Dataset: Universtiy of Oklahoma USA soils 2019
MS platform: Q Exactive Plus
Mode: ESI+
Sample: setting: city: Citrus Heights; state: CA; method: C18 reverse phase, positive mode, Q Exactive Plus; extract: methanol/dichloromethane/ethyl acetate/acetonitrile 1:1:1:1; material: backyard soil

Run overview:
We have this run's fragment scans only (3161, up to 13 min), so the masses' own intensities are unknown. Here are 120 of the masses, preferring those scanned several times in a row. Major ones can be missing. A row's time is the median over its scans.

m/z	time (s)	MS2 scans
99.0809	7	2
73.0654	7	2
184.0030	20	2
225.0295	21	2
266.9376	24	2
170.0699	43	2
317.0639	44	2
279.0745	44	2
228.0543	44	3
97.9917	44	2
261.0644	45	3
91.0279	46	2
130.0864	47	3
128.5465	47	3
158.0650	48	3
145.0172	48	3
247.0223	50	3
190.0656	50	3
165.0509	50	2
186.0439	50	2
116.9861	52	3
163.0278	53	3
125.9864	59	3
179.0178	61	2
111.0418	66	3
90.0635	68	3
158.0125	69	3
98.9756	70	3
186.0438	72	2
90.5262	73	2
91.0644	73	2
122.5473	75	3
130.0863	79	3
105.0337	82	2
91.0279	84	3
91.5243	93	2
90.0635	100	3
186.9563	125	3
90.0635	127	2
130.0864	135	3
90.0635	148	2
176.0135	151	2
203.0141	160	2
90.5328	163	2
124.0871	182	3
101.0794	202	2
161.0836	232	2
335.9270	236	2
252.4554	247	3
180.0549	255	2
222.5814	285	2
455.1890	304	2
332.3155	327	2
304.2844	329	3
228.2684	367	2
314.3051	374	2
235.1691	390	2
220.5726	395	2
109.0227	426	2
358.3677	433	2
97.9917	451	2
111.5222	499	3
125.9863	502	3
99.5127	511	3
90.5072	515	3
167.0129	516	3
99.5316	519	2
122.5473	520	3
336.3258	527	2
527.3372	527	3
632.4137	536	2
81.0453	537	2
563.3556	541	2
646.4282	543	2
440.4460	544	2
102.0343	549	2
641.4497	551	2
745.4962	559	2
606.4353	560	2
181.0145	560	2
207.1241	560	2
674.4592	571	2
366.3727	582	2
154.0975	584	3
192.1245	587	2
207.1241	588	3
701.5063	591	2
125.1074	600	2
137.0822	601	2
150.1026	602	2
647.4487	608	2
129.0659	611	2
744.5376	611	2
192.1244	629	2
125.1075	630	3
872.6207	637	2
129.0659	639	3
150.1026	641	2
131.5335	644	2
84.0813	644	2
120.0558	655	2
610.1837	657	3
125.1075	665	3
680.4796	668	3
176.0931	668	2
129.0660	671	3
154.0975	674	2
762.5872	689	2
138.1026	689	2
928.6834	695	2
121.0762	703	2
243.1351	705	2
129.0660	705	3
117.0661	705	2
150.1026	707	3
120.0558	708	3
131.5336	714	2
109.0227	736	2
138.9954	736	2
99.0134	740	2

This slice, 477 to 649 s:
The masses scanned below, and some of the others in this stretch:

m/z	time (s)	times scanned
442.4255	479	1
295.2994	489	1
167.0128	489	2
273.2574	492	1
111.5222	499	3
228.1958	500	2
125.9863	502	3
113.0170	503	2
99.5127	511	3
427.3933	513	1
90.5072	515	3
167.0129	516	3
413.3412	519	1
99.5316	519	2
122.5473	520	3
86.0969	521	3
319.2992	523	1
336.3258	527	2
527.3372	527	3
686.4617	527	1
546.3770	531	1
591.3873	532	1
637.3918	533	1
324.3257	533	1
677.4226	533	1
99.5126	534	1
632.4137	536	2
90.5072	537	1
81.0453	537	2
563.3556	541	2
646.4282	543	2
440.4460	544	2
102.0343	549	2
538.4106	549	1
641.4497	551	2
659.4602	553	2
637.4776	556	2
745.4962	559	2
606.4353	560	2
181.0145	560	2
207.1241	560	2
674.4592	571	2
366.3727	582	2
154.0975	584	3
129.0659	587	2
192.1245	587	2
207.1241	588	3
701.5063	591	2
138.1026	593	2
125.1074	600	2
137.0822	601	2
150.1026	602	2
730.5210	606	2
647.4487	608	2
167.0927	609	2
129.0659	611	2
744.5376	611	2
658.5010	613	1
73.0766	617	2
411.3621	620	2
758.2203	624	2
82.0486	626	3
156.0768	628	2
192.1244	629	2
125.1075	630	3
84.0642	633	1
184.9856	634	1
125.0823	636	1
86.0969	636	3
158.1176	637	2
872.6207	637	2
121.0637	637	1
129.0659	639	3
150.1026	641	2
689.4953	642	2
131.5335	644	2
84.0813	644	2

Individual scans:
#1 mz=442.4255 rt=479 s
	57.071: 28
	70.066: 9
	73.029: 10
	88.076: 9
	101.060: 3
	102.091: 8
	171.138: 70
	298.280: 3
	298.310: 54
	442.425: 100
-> Composition C27H56NO3+; not identified further. Confidence 0.97.
Peak formulas, by exact mass: 57.071: C4H9+ | 70.066: C4H8N+ | 73.029: C3H5O2+ | 88.076: C4H10NO+ | 101.060: C5H9O2+ | 102.091: C5H12NO+ | 171.138: C10H19O2+ | 298.310: C19H40NO+ | 442.425: C27H56NO3+ (precursor)

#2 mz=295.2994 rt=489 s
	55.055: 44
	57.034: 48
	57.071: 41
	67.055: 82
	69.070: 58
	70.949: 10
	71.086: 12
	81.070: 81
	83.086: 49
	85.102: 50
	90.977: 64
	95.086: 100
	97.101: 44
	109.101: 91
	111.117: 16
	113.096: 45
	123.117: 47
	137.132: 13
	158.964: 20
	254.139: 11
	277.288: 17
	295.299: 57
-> Composition C20H39O+; not identified further. Confidence 0.99.
Peak formulas, by exact mass: 55.055: C4H7+ | 57.034: C3H5O+ | 57.071: C4H9+ | 67.055: C5H7+ | 69.070: C5H9+ | 71.086: C5H11+ | 81.070: C6H9+ | 83.086: C6H11+ | 85.102: C6H13+ | 95.086: C7H11+ | 97.101: C7H13+ | 109.101: C8H13+ | 111.117: C8H15+ | 113.096: C7H13O+ | 123.117: C9H15+ | 137.132: C10H17+ | 277.288: C20H37+ (loss of H2O) | 295.299: C20H39O+ (precursor)

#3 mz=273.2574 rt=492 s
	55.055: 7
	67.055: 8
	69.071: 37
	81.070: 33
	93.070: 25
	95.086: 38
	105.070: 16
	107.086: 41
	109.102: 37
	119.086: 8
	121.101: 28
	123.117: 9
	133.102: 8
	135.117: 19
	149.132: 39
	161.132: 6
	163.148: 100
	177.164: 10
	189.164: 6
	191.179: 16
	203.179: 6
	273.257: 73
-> Composition C20H33+; not identified further. Confidence 1.00.
Peak formulas, by exact mass: 55.055: C4H7+ | 67.055: C5H7+ | 69.071: C5H9+ | 81.070: C6H9+ | 93.070: C7H9+ | 95.086: C7H11+ | 105.070: C8H9+ | 107.086: C8H11+ | 109.102: C8H13+ | 119.086: C9H11+ | 121.101: C9H13+ | 123.117: C9H15+ | 133.102: C10H13+ | 135.117: C10H15+ | 149.132: C11H17+ | 161.132: C12H17+ | 163.148: C12H19+ | 177.164: C13H21+ (loss of C7H12) | 189.164: C14H21+ (loss of C6H12) | 191.179: C14H23+ (loss of C6H10) | 273.257: C20H33+ (precursor)

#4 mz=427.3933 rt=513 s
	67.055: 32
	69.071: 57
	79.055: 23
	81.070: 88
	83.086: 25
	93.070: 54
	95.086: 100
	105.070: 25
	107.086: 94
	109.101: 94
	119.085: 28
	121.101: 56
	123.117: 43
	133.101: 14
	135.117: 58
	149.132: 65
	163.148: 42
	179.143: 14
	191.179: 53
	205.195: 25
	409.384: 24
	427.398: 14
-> Ion C30H51O+, likely [M+H]+ of C30H50O; structure open. Confidence 0.94.
Possible structures for C30H50O [M+H]+ (probability): Friedelin, CC1C(=O)CCC2C1(C)CCC1C2(C)CCC2(C)C3CC(C)(C)CCC3(C)CCC12C, p=0.29 | Germanicol, CC1(C)C=C2C3CCC4C5(C)CCC(O)C(C)(C)C5CCC4(C)C3(C)CCC2(C)CC1, p=0.08 | CC1C(=O)CCC2C1(C)CCC1(C)C3(C)CCC4(C)CCC(C)(C)CC4C3CCC21C, p=0.05 | CC1CC(C)(C)CC2C1CCC1(C)C3CCC4(C)C(C)C(=O)CCC4C3(C)CCC21C, p=0.03 | none of these, p=0.55
Peak formulas, by exact mass: 67.055: C5H7+ | 69.071: C5H9+ | 79.055: C6H7+ | 81.070: C6H9+ | 83.086: C6H11+ | 93.070: C7H9+ | 95.086: C7H11+ | 105.070: C8H9+ | 107.086: C8H11+ | 109.101: C8H13+ | 119.085: C9H11+ | 121.101: C9H13+ | 123.117: C9H15+ | 133.101: C10H13+ | 135.117: C10H15+ | 149.132: C11H17+ | 163.148: C12H19+ | 179.143: C12H19O+ | 191.179: C14H23+ | 205.195: C15H25+ | 409.384: C30H49+ (loss of H2O) | 427.398: C30H51O+ (precursor)

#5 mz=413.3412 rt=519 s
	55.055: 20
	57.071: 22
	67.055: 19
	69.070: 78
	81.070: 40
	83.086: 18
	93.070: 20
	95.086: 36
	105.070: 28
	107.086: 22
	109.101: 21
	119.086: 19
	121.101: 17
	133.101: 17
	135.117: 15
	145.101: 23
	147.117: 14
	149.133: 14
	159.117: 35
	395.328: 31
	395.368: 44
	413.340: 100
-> Best ion formula, uncertain: C28H45O2+. Confidence 0.76.
Peak formulas, by exact mass: 55.055: C4H7+ | 57.071: C4H9+ | 67.055: C5H7+ | 69.070: C5H9+ | 81.070: C6H9+ | 83.086: C6H11+ | 93.070: C7H9+ | 95.086: C7H11+ | 105.070: C8H9+ | 107.086: C8H11+ | 109.101: C8H13+ | 119.086: C9H11+ | 121.101: C9H13+ | 133.101: C10H13+ | 135.117: C10H15+ | 145.101: C11H13+ | 147.117: C11H15+ | 149.133: C11H17+ | 159.117: C12H15+ | 413.340: C28H45O2+ (precursor)

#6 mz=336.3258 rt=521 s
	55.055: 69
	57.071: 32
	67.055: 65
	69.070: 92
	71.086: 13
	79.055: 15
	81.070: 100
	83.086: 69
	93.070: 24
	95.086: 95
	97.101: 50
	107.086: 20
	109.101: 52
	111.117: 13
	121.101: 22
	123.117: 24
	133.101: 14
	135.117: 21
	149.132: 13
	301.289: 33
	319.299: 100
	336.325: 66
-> Tentatively the lipid FA 22:2 amide (C22H41NO, [M+H]+). Confidence 0.53.
Peak formulas, by exact mass: 55.055: C4H7+ | 57.071: C4H9+ | 67.055: C5H7+ | 69.070: C5H9+ | 71.086: C5H11+ | 79.055: C6H7+ | 81.070: C6H9+ | 83.086: C6H11+ | 93.070: C7H9+ | 95.086: C7H11+ | 97.101: C7H13+ | 107.086: C8H11+ | 109.101: C8H13+ | 111.117: C8H15+ | 121.101: C9H13+ | 123.117: C9H15+ | 133.101: C10H13+ | 135.117: C10H15+ | 149.132: C11H17+ | 301.289: C22H37+ (loss of H2O + NH3) | 319.299: C22H39O+ (loss of NH3) | 336.325: C22H42NO+ (precursor)

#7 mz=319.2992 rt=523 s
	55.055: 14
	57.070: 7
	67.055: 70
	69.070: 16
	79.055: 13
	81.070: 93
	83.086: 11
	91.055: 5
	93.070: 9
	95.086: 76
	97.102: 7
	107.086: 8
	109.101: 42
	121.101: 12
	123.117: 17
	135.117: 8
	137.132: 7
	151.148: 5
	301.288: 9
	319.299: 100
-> Comes out with scan 6, and together they fit one molecule, C22H41NO, as [M+H]+ there and [M+H-NH3]+ here. So this ion is probably C22H39O+.
Peak formulas, by exact mass: 55.055: C4H7+ | 57.070: C4H9+ | 67.055: C5H7+ | 69.070: C5H9+ | 79.055: C6H7+ | 81.070: C6H9+ | 83.086: C6H11+ | 91.055: C7H7+ | 93.070: C7H9+ | 95.086: C7H11+ | 97.102: C7H13+ | 107.086: C8H11+ | 109.101: C8H13+ | 121.101: C9H13+ | 123.117: C9H15+ | 135.117: C10H15+ | 137.132: C10H17+ | 151.148: C11H19+ | 301.288: C22H37+ (loss of H2O) | 319.299: C22H39O+ (precursor)

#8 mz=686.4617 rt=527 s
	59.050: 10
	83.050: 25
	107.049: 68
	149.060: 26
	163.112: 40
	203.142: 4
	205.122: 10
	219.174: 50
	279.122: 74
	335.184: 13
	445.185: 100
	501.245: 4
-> Ion C40H64NO8+, likely [M+NH4]+ of C40H60O8; structure open. Confidence 0.95. Class: Benzene and substituted derivatives.
Possible structures for C40H60O8 [M+NH4]+ (probability): CC(C)(C)c1cc(CCC(=O)OCC2(COC(=O)CCc3cc(C(C)(C)C)c(O)c(C(C)(C)C)c3)COCOC2)cc(C(C)(C)C)c1O (in silico), p=0.19 | CC(COC=O)(COC(=O)CCc1cc(C(C)(C)C)c(O)c(C(C)(C)C)c1)COC(=O)CCc1cc(C(C)(C)C)c(O)c(C(C)(C)C)c1, p=0.05 | none of these, p=0.76
Peak formulas, by exact mass: 59.050: C3H7O+ | 83.050: C5H7O+ | 107.049: C7H7O+ | 149.060: C9H9O2+ | 163.112: C11H15O+ | 203.142: C14H19O+ | 205.122: C13H17O2+ | 219.174: C15H23O+ | 279.122: C15H19O5+ | 335.184: C19H27O5+ | 445.185: C24H29O8+

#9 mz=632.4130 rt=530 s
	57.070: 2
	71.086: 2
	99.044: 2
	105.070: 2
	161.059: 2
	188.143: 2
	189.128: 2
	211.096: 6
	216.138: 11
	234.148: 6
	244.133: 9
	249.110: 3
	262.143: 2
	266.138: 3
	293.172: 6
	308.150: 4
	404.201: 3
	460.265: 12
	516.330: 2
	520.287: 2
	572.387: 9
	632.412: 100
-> Best ion formula, uncertain: C34H59NNaO8+. This ion alone may not settle the call. Confidence 0.52.
Peak formulas, by exact mass: 57.070: C4H9+ | 71.086: C5H11+ | 99.044: C5H7O2+ | 105.070: C8H9+ | 161.059: C10H9O2+ | 188.143: C13H18N+ | 189.128: C13H17O+ | 211.096: C11H15O4+ | 216.138: C14H18NO+ | 234.148: C14H20NO2+ | 244.133: C15H18NO2+ | 249.110: C12H18NaO4+ | 266.138: C14H20NO4+ | 293.172: C15H26NaO4+ | 308.150: C16H22NO5+ | 516.330: C28H47NNaO6+ | 520.287: C26H43NNaO8+ | 632.412: C34H59NNaO8+ (precursor)

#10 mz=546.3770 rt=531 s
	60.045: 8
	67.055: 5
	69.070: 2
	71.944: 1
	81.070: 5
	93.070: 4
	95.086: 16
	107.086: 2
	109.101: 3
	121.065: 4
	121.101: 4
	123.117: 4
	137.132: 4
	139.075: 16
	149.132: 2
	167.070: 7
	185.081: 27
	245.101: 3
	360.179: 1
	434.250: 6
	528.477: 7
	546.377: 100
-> Best ion formula, uncertain: C30H53NNaO6+. This ion alone may not settle the call. Confidence 0.72.
Peak formulas, by exact mass: 60.045: C2H6NO+ | 67.055: C5H7+ | 69.070: C5H9+ | 81.070: C6H9+ | 93.070: C7H9+ | 95.086: C7H11+ | 107.086: C8H11+ | 109.101: C8H13+ | 121.065: C8H9O+ | 121.101: C9H13+ | 123.117: C9H15+ | 137.132: C10H17+ | 139.075: C8H11O2+ | 149.132: C11H17+ | 167.070: C9H11O3+ | 185.081: C9H13O4+ | 360.179: C18H27NNaO5+ | 434.250: C22H37NNaO6+ | 546.377: C30H53NNaO6+ (precursor)

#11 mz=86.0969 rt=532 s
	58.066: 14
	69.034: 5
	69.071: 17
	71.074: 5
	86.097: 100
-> Ion C5H12N+, likely [M+H]+ of C5H11N; structure open. Confidence 0.89.
Possible structures for C5H11N [M+H]+ (probability): Piperidine, C1CCNCC1, p=0.40 | 3-methylbutan-1-imine, CC(C)CC=N, p=0.10 | 2-methylbutan-1-imine, CCC(C)C=N, p=0.04 | none of these, p=0.46
Peak formulas, by exact mass: 58.066: C3H8N+ (loss of C2H4) | 69.071: C5H9+ (loss of NH3) | 86.097: C5H12N+ (precursor)

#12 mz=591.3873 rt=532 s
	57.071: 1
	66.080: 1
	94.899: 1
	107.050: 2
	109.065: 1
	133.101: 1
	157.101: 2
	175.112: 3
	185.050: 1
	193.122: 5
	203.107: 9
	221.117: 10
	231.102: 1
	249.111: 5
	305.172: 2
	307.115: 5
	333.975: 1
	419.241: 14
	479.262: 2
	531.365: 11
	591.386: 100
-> Ion C32H56NaO8+, likely [M+Na]+ of C32H56O8; structure open. Confidence 0.83.
Peak formulas, by exact mass: 57.071: C4H9+ | 107.050: C7H7O+ | 109.065: C7H9O+ | 133.101: C10H13+ | 157.101: C12H13+ | 175.112: C12H15O+ | 193.122: C12H17O2+ | 203.107: C13H15O2+ | 221.117: C13H17O3+ | 231.102: C14H15O3+ | 249.111: C12H18NaO4+ | 305.172: C16H26NaO4+ | 307.115: C14H20NaO6+ | 419.241: C22H36NaO6+ | 479.262: C24H40NaO8+ | 531.365: C30H52NaO6+ (loss of C2H4O2) | 591.386: C32H56NaO8+ (precursor)

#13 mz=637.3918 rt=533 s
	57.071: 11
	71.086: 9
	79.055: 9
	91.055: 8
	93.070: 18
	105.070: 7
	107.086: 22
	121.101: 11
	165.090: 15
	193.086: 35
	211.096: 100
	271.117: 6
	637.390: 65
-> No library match. Ranked ion formulas (unconfirmed): C35H57O10+ 0.09. Low-mass fragments fit 121.101 C9H13+, 107.086 C8H11+, 105.070 C8H9+, 93.070 C7H9+, 91.055 C7H7+, 79.055 C6H7+, 71.086 C5H11+, 57.071 C4H9+.

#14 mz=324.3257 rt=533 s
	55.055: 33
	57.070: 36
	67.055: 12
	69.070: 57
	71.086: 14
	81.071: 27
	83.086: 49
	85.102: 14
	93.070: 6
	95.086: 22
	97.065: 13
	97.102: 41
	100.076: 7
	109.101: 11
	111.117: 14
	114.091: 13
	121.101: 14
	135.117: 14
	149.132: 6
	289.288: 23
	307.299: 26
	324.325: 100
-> Likely the lipid FA 21:1 amide (C21H41NO, [M+H]+). Confidence 0.75.
Peak formulas, by exact mass: 55.055: C4H7+ | 57.070: C4H9+ | 67.055: C5H7+ | 69.070: C5H9+ | 71.086: C5H11+ | 81.071: C6H9+ | 83.086: C6H11+ | 85.102: C6H13+ | 93.070: C7H9+ | 95.086: C7H11+ | 97.065: C6H9O+ | 97.102: C7H13+ | 100.076: C5H10NO+ | 109.101: C8H13+ | 111.117: C8H15+ | 114.091: C6H12NO+ | 121.101: C9H13+ | 135.117: C10H15+ | 149.132: C11H17+ | 307.299: C21H39O+ (loss of NH3) | 324.325: C21H42NO+ (precursor)

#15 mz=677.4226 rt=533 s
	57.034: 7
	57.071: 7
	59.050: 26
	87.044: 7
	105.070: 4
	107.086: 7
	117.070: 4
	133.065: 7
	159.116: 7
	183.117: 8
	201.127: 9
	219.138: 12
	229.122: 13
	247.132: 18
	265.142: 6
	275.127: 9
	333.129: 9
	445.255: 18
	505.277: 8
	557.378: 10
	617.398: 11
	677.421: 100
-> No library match. No formula scored well. Low-mass fragments fit 117.070 C9H9+, 107.086 C8H11+, 105.070 C8H9+, 87.044 C4H7O2+, 59.050 C3H7O+, 57.071 C4H9+, 57.034 C3H5O+.

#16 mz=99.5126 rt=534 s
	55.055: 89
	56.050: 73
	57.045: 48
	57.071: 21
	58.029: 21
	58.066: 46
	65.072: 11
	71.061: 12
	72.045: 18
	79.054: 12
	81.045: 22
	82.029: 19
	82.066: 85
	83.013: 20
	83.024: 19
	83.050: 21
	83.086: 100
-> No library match. No formula scored well.

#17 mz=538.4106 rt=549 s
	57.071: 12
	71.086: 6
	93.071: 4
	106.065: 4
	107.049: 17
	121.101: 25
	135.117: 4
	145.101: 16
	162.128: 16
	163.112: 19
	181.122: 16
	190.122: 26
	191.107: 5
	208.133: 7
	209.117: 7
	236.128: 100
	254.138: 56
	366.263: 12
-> Formula only (level 4): ion C31H56NO6+; adduct uncertain.
Peak formulas, by exact mass: 57.071: C4H9+ | 71.086: C5H11+ | 93.071: C7H9+ | 107.049: C7H7O+ | 121.101: C9H13+ | 135.117: C10H15+ | 145.101: C11H13+ | 162.128: C11H16N+ | 163.112: C11H15O+ | 181.122: C11H17O2+ | 191.107: C12H15O2+ | 208.133: C12H18NO2+ | 209.117: C12H17O3+ | 236.128: C13H18NO3+ | 254.138: C13H20NO4+ | 366.263: C21H36NO4+

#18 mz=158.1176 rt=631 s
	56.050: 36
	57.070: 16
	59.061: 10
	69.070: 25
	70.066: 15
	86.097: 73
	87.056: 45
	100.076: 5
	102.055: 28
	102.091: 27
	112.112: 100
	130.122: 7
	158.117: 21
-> Ion C8H16NO2+, likely [M+H]+ of C8H15NO2; structure open. Confidence 0.87.
Possible structures for C8H15NO2 [M+H]+ (probability): 2-(ethenylamino)-4-methylpentanoic acid, C=CNC(CC(C)C)C(=O)O, p=0.13 | 2-methyl-4-(2-methylpropyl)-1,3-oxazolidin-5-one, CC(C)CC1NC(C)OC1=O, p=0.04 | none of these, p=0.83
Peak formulas, by exact mass: 56.050: C3H6N+ | 57.070: C4H9+ | 69.070: C5H9+ (loss of C3H7NO2) | 70.066: C4H8N+ (loss of C4H8O2) | 86.097: C5H12N+ (loss of C3H4O2) | 100.076: C5H10NO+ (loss of C3H6O) | 102.055: C4H8NO2+ (loss of C4H8) | 102.091: C5H12NO+ (loss of C3H4O) | 112.112: C7H14N+ (loss of CH2O2) | 130.122: C7H16NO+ (loss of CO) | 158.117: C8H16NO2+ (precursor)

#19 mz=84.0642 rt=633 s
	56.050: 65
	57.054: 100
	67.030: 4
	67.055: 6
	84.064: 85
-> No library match. No formula scored well. Mass differences fit HCN to 57.054.

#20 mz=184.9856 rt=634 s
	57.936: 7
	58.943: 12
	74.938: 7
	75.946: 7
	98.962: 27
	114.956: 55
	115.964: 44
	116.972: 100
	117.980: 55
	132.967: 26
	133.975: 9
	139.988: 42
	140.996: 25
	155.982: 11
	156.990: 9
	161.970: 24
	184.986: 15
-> Likely inorganic or metal-containing ion. Confidence 0.80.

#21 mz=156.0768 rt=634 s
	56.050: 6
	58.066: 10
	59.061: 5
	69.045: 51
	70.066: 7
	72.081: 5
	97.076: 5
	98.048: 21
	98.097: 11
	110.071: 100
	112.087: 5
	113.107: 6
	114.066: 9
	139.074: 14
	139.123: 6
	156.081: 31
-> Ion C6H10N3O2+, likely [M+H]+ of C6H9N3O2; structure open. Confidence 0.86.
Possible structures for C6H9N3O2 [M+H]+ (probability): histidine, NC(Cc1c[nH]cn1)C(=O)O, p=0.13 | 3-(1-Pyrazolyl)-alanine, NC(Cn1cccn1)C(=O)O, p=0.07 | 2-(pyrazol-1-ylamino)propanoic acid, CC(Nn1cccn1)C(=O)O, p=0.07 | none of these, p=0.73
Peak formulas, by exact mass: 56.050: C3H6N+ | 58.066: C3H8N+ (loss of C3H2N2O2) | 59.061: C2H7N2+ (loss of C4H3NO2) | 69.045: C3H5N2+ (loss of C3H5NO2) | 70.066: C4H8N+ (loss of C2H2N2O2) | 72.081: C4H10N+ (loss of C2N2O2) | 97.076: C5H9N2+ (loss of CHNO2) | 110.071: C5H8N3+ (loss of CH2O2) | 112.087: C5H10N3+ (loss of CO2) | 114.066: C4H8N3O+ (loss of C2H2O) | 139.074: C6H9N3O+•

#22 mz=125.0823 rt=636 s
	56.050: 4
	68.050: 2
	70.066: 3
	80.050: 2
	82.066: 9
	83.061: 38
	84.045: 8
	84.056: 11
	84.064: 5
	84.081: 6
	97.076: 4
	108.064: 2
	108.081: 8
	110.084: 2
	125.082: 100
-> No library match. Ranked ion formulas (unconfirmed): C5H9N4+ 0.60. The first would be C5H8N4 as [M+H]+. Assuming C5H9N4+: fragment formulas: 84.056 C3H6N3+, 83.061 C4H7N2+, 70.066 C4H8N+, 68.050 C4H6N+, 56.050 C3H6N+.

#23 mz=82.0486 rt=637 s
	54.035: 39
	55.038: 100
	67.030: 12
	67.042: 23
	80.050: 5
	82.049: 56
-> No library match. No formula scored well. Mass differences fit HCN to 55.038.

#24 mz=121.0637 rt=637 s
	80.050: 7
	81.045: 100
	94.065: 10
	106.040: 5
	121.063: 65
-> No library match. No formula scored well. Low-mass fragments fit 81.045 C4H5N2+, 80.050 C5H6N+.

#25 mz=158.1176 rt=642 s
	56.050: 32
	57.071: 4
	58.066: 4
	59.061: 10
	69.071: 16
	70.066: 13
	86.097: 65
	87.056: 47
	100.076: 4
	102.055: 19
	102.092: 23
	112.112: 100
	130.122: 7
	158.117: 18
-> Ion C8H16NO2+, likely [M+H]+ of C8H15NO2; structure open. Confidence 0.87.
Possible structures for C8H15NO2 [M+H]+ (probability): 2-(ethenylamino)-4-methylpentanoic acid, C=CNC(CC(C)C)C(=O)O, p=0.13 | 2-methyl-4-(2-methylpropyl)-1,3-oxazolidin-5-one, CC(C)CC1NC(C)OC1=O, p=0.04 | none of these, p=0.83
Peak formulas, by exact mass: 56.050: C3H6N+ | 57.071: C4H9+ | 58.066: C3H8N+ | 69.071: C5H9+ (loss of C3H7NO2) | 70.066: C4H8N+ (loss of C4H8O2) | 86.097: C5H12N+ (loss of C3H4O2) | 100.076: C5H10NO+ (loss of C3H6O) | 102.055: C4H8NO2+ (loss of C4H8) | 102.092: C5H12NO+ (loss of C3H4O) | 112.112: C7H14N+ (loss of CH2O2) | 130.122: C7H16NO+ (loss of CO) | 158.117: C8H16NO2+ (precursor)

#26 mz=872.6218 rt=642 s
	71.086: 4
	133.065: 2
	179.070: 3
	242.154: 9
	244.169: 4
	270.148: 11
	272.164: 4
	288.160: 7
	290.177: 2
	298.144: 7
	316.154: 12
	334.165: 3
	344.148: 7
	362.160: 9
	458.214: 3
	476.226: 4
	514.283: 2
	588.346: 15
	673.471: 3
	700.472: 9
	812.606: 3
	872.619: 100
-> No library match. No formula scored well. Low-mass fragments fit 71.086 C5H11+.

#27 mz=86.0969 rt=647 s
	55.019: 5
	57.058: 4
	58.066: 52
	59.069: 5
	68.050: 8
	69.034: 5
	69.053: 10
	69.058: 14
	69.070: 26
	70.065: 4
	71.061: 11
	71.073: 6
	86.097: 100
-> Ion C5H12N+, likely [M+H]+ of C5H11N; structure open. Confidence 0.78.
Possible structures for C5H11N [M+H]+ (probability): pentan-3-imine, CCC(=N)CC, p=0.06 | pentan-2-imine, CCCC(C)=N, p=0.04 | none of these, p=0.90
Peak formulas, by exact mass: 58.066: C3H8N+ (loss of C2H4) | 69.070: C5H9+ (loss of NH3) | 70.065: C4H8N+ (loss of CH4) | 86.097: C5H12N+ (precursor)

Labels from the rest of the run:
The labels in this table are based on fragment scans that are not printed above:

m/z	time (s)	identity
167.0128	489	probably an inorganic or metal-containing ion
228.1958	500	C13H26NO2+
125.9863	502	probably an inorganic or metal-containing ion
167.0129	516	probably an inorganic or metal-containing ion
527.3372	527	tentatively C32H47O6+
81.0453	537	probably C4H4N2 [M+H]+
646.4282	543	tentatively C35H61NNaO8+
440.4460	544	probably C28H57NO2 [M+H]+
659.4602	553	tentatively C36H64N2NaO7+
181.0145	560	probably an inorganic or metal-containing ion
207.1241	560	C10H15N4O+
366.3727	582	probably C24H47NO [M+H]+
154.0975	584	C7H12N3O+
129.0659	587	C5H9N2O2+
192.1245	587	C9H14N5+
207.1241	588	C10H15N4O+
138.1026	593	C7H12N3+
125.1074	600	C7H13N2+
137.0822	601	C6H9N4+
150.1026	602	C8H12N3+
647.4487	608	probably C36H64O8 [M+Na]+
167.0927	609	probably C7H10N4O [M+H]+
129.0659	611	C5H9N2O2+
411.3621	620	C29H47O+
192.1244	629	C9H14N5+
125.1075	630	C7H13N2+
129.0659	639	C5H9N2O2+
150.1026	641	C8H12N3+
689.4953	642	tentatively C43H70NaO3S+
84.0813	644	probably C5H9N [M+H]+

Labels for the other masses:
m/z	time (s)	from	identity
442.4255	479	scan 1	C27H56NO3+
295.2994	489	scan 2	C20H39O+
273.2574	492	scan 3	C20H33+
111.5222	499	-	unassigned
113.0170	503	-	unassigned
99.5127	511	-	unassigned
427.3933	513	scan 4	probably C30H50O [M+H]+
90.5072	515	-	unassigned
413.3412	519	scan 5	tentatively C28H45O2+
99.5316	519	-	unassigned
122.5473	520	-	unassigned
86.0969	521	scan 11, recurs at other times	probably C5H11N [M+H]+ (perhaps background, or a peak's tail)
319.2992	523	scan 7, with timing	probably [M+H-NH3]+ of the molecule that gives 336.3258 (tentatively FA 22:2 amide), usually a lab contaminant
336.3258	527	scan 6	tentatively FA 22:2 amide, C22H41NO [M+H]+, usually a lab contaminant
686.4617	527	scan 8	probably C40H60O8 [M+NH4]+
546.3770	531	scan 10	tentatively C30H53NNaO6+
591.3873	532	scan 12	probably C32H56O8 [M+Na]+
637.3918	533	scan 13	unassigned
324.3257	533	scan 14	likely FA 21:1 amide, C21H41NO [M+H]+
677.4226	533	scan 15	unassigned
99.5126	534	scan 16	unassigned
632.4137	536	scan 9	tentatively C34H59NNaO8+
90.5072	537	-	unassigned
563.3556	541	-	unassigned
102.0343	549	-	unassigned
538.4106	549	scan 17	C31H56NO6+
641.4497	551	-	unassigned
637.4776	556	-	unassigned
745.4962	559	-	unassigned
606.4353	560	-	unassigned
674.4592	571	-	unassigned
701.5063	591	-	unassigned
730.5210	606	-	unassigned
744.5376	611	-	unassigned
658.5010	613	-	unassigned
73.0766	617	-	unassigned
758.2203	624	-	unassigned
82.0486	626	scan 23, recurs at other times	unassigned (perhaps background, or a peak's tail)
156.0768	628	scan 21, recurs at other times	probably C6H9N3O2 [M+H]+ (perhaps background, or a peak's tail)
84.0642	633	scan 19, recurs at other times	unassigned (perhaps background, or a peak's tail)
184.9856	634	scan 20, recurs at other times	probably an inorganic or metal-containing ion (perhaps background, or a peak's tail)
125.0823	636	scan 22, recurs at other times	unassigned (perhaps background, or a peak's tail)
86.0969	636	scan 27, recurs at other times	probably C5H11N [M+H]+ (perhaps background, or a peak's tail)
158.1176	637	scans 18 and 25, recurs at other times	probably C8H15NO2 [M+H]+ (perhaps background, or a peak's tail)
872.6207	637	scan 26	unassigned
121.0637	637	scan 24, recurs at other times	unassigned (perhaps background, or a peak's tail)
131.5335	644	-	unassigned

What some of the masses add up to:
- At 527 s, 2 masses probably come from one molecule, tentatively FA 22:2 amide (C22H41NO), usually a lab contaminant: 336.3258 [M+H]+ and 319.2992 [M+H-NH3]+.